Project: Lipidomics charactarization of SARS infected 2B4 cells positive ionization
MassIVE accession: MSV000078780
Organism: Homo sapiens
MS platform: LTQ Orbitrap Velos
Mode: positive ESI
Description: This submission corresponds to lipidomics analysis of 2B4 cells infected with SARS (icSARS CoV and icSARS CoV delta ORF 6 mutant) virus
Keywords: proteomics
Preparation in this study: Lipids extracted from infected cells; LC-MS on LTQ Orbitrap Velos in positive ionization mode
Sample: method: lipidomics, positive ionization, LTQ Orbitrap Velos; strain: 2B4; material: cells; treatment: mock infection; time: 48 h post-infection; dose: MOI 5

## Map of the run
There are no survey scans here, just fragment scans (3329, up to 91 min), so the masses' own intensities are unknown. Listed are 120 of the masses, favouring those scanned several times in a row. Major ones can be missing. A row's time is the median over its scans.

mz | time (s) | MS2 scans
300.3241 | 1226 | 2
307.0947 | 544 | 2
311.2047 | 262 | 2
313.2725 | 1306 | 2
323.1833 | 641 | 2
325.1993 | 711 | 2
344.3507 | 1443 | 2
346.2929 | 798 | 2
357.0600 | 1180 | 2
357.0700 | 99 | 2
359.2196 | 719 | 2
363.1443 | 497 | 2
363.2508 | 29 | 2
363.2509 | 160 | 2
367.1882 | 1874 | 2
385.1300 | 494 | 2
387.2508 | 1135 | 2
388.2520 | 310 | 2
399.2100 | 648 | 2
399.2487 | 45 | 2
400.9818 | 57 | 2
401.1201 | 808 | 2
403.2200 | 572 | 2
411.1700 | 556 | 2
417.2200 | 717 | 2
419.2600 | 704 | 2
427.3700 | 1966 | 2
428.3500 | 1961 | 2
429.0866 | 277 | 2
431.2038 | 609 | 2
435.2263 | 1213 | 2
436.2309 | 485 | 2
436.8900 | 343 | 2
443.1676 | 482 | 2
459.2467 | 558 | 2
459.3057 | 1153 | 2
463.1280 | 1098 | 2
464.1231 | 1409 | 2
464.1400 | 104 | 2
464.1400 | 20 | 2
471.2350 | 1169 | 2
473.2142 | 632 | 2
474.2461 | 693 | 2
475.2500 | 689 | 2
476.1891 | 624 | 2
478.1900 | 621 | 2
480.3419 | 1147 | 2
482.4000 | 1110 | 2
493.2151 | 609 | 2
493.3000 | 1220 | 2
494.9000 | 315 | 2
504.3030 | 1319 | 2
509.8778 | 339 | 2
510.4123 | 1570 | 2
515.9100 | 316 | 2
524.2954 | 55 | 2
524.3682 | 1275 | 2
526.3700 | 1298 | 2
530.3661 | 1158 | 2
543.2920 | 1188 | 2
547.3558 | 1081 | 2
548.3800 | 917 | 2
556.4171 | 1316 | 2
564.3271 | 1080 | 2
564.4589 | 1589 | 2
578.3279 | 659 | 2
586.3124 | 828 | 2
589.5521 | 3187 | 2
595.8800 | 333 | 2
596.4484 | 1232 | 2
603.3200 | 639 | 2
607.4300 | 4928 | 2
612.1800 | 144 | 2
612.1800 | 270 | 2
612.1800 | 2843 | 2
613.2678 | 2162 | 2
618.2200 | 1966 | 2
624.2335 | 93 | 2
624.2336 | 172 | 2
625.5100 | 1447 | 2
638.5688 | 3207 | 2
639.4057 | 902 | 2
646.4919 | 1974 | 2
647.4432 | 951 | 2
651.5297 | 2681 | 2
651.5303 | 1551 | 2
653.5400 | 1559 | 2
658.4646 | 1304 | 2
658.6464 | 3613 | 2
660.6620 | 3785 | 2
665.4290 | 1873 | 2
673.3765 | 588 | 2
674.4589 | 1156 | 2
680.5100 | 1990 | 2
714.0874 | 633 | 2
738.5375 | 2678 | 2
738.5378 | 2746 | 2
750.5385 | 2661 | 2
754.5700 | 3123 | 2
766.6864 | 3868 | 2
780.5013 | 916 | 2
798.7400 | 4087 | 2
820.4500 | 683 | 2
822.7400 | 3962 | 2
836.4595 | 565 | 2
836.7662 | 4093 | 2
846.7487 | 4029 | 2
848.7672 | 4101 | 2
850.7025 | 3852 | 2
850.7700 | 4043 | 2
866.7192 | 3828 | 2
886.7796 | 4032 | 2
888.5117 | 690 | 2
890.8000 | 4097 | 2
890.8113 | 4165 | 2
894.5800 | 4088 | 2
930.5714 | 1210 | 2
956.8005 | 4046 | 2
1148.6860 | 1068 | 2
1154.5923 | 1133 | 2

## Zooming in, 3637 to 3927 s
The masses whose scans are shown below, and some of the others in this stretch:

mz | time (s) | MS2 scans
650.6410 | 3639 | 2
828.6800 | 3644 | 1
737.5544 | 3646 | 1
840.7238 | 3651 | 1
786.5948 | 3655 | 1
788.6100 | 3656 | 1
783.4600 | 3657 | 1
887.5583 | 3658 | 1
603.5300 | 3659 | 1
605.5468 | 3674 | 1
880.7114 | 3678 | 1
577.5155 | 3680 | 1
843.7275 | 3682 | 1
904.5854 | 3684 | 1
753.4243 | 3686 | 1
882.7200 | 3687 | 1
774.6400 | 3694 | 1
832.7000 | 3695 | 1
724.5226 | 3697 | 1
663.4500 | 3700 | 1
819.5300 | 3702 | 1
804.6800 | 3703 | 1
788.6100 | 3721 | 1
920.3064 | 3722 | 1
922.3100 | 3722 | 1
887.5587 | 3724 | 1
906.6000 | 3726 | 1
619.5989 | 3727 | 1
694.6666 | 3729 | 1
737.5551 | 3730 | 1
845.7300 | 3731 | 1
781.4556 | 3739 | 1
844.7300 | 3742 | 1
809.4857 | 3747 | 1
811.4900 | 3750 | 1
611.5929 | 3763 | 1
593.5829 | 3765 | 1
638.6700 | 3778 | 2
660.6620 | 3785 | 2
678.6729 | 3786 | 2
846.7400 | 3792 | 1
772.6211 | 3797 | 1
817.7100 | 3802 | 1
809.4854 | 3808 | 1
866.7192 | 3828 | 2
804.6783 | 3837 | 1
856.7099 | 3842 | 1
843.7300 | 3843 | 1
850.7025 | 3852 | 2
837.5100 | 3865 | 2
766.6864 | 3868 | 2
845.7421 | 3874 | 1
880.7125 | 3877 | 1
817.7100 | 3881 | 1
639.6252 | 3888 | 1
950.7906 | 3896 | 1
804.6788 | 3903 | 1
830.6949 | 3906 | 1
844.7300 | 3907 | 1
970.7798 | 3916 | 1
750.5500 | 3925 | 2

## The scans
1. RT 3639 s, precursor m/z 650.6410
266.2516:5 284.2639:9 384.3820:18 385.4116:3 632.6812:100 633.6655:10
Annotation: Ion formula probably C42H84NO3+.

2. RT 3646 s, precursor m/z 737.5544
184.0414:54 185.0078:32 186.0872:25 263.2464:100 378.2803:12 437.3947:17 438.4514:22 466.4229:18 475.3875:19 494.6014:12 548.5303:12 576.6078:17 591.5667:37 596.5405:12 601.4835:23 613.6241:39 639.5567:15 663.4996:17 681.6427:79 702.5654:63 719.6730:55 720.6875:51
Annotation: Ion formula probably C42H78N2O6P+. This scan alone may not settle the call.

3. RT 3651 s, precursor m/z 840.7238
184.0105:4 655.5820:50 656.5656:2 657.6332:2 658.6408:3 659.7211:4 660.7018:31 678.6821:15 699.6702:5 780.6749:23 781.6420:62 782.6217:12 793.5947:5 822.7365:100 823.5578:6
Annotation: Ion formula probably C50H98NO8+.

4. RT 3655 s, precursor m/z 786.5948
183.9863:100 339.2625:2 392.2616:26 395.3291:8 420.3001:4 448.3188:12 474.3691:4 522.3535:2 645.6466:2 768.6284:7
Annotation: Ion formula probably C44H85NO8P+. This scan alone may not settle the call.

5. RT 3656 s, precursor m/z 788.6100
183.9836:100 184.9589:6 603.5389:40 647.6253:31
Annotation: Ion formula probably C44H87NO8P+. This scan alone may not settle the call. Some main peaks are unassigned, so the spectrum may be mixed.

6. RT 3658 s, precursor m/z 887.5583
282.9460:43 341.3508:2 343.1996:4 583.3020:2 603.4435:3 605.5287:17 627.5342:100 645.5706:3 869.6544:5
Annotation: Ion C45H85NaO13P+, likely [M+Na]+ of C45H85O13P; structure open. Class: Glycerophospholipids. This scan alone may not settle the call.
Peak formulas, by exact mass: m/z 343.1996 C16H33NaO4P+; m/z 605.5287 C42H69O2+; m/z 627.5342 C41H71O4+

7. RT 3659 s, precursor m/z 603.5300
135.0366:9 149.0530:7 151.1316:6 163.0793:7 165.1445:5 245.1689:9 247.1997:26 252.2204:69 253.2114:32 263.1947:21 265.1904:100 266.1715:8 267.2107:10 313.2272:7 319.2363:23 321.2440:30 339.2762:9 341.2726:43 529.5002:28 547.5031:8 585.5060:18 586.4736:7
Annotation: Ion formula C39H71O4+; adduct and structure open. This scan alone may not settle the call.

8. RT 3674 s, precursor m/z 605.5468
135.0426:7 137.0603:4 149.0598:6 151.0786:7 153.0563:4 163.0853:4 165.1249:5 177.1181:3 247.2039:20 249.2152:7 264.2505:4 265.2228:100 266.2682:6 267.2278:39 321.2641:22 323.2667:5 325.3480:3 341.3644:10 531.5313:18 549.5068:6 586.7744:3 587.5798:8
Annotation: Ion formula C39H73O4+; adduct and structure open. This scan alone may not settle the call.

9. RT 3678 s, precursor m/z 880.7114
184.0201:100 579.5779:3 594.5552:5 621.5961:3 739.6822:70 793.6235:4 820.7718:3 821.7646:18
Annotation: Ion formula C52H99NO7P+; adduct and structure open. This scan alone may not settle the call.

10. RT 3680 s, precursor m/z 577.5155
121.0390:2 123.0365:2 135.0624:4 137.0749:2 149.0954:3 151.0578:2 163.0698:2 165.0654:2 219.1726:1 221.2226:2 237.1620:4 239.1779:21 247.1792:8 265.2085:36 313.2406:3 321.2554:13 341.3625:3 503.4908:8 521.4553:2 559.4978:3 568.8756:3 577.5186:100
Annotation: Ion formula C37H69O4+; adduct and structure open. This scan alone may not settle the call.

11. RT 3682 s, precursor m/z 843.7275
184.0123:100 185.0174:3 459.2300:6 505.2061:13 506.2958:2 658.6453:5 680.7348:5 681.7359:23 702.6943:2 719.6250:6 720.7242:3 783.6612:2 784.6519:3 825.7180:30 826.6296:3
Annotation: Tentatively the lipid SM 44:1;O2 (C49H99N2O6P, [M+H]+). This scan alone may not settle the call.
Peak formulas, by exact mass: m/z 658.6453 C44H84NO2+; m/z 719.6250 C42H88O6P+; m/z 825.7180 C49H98N2O5P+

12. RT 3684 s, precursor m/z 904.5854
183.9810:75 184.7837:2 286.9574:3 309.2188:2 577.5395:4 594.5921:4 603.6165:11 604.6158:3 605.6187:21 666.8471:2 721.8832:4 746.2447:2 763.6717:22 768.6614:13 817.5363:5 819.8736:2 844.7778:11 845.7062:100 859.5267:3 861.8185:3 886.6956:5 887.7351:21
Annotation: Ion formula probably C47H87NO13P+. Some main peaks are unassigned, so the spectrum may be mixed.

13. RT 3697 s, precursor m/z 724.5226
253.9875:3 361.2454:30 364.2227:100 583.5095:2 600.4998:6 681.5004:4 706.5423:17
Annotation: Ion formula C41H75NO7P+; adduct and structure open. Class: Glycerophospholipids. This scan alone may not settle the call.
Peak formulas, by exact mass: m/z 364.2227 C17H35NO5P+

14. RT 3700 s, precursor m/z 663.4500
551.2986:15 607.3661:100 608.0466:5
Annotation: Ion formula probably C42H64O4P+. This scan alone may not settle the call. Some main peaks are unassigned, so the spectrum may be mixed.

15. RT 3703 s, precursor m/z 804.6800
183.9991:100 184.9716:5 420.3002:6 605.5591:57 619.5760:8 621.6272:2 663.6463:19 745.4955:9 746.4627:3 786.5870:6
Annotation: Tentatively the lipid PE O-41:0 (C46H94NO7P, [M+H]+).
Peak formulas, by exact mass: m/z 183.9991 C3H7NO6P+; m/z 605.5591 C36H78O4P+; m/z 619.5760 C37H80O4P+

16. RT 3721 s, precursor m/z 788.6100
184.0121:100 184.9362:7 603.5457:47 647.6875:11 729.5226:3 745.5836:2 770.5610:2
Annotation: Ion formula probably C44H87NO8P+. This scan alone may not settle the call.

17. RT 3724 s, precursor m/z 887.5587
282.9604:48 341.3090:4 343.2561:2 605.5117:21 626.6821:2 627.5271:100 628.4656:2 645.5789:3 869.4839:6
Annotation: Ion C45H85NaO13P+, likely [M+Na]+ of C45H85O13P; structure open. This scan alone may not settle the call.
Peak formulas, by exact mass: m/z 605.5117 C38H69O5+; m/z 627.5271 C39H72NaO4+

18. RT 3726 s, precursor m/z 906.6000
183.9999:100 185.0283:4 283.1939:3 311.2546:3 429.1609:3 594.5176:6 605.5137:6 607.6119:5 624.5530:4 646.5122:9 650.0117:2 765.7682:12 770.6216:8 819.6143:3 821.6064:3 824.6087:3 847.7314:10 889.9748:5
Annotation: Ion formula probably C47H89NO13P+.
Peak formulas, by exact mass: m/z 183.9999 C3H7NO6P+; m/z 185.0283 C4H9O8+; m/z 594.5176 C33H73NO5P+; m/z 605.5137 C38H69O5+; m/z 607.6119 C44H79+; m/z 624.5530 C38H74NO5+; m/z 646.5122 C36H73NO6P+

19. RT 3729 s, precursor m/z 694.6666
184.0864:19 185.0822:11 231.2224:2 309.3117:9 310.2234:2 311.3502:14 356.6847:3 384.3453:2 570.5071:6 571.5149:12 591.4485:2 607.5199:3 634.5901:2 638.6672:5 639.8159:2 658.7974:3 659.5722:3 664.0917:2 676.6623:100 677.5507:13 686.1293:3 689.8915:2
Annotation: Ion formula probably C44H88NO4+.

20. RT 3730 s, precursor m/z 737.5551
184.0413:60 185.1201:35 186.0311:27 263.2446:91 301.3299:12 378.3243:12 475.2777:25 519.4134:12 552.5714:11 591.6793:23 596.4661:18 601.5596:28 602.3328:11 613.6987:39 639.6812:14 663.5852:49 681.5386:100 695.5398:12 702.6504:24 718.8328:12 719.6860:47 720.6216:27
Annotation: Ion formula probably C42H78N2O6P+. This scan alone may not settle the call.

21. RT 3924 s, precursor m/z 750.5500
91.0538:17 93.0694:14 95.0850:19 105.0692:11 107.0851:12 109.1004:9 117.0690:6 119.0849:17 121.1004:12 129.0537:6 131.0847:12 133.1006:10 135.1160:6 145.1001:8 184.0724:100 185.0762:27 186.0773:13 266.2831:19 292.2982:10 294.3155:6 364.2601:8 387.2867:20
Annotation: Low-mass fragments fit 145.1001 C11H13+, 135.1160 C10H15+, 133.1006 C10H13+, 131.0847 C10H11+, 121.1004 C9H13+, 119.0849 C9H11+, 117.0690 C9H9+, 109.1004 C8H13+, 107.0851 C8H11+, 105.0692 C8H9+, 95.0850 C7H11+, 93.0694 C7H9+, 91.0538 C7H7+. Formula: undetermined. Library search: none.

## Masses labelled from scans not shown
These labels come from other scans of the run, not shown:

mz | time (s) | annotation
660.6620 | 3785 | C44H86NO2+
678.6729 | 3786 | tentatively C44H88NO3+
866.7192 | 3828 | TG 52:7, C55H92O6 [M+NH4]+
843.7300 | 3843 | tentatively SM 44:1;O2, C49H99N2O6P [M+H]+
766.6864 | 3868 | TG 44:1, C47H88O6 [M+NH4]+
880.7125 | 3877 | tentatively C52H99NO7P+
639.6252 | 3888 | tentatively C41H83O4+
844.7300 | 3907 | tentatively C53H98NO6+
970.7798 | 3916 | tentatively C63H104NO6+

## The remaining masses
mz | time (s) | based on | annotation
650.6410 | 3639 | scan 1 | tentatively C42H84NO3+
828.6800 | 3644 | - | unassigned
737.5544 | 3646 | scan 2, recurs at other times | tentatively C42H78N2O6P+ (perhaps background, or a peak's tail)
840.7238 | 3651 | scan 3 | tentatively C50H98NO8+
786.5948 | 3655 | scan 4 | tentatively C44H85NO8P+
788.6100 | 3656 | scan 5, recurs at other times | tentatively C44H87NO8P+ (the spectrum may be mixed) (perhaps background, or a peak's tail)
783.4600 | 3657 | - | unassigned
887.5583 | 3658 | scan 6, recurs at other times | probably C45H85O13P [M+Na]+ (perhaps background, or a peak's tail)
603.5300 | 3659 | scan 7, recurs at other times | probably C39H71O4+ (perhaps background, or a peak's tail)
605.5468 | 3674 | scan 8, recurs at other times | probably C39H73O4+ (perhaps background, or a peak's tail)
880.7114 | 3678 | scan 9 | probably C52H99NO7P+
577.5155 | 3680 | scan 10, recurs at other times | probably C37H69O4+ (perhaps background, or a peak's tail)
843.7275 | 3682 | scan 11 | tentatively SM 44:1;O2, C49H99N2O6P [M+H]+
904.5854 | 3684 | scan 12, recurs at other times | tentatively C47H87NO13P+ (the spectrum may be mixed) (perhaps background, or a peak's tail)
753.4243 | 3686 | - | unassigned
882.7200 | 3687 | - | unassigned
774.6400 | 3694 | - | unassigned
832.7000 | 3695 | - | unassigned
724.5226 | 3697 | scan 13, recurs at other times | probably C41H75NO7P+ (perhaps background, or a peak's tail)
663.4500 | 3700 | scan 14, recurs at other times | tentatively C42H64O4P+ (the spectrum may be mixed) (perhaps background, or a peak's tail)
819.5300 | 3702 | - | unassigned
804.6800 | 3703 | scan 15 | tentatively PE O-41:0, C46H94NO7P [M+H]+
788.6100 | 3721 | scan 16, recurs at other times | tentatively C44H87NO8P+ (perhaps background, or a peak's tail)
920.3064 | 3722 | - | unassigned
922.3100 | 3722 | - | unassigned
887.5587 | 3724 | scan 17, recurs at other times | probably C45H85O13P [M+Na]+ (perhaps background, or a peak's tail)
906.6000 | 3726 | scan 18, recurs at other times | tentatively C47H89NO13P+ (perhaps background, or a peak's tail)
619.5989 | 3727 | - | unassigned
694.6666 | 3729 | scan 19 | tentatively C44H88NO4+
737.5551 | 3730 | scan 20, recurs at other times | tentatively C42H78N2O6P+ (perhaps background, or a peak's tail)
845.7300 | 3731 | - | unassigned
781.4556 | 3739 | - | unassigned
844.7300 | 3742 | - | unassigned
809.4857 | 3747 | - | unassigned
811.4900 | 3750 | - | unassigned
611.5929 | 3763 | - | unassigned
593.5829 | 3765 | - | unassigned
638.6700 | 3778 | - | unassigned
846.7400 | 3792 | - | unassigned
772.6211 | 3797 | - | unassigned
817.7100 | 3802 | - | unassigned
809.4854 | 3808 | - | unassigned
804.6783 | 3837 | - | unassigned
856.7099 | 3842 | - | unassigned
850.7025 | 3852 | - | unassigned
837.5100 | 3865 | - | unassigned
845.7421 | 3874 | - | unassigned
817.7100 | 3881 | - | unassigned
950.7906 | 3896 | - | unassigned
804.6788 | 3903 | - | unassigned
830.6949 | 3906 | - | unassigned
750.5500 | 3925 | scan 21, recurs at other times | unassigned (perhaps background, or a peak's tail)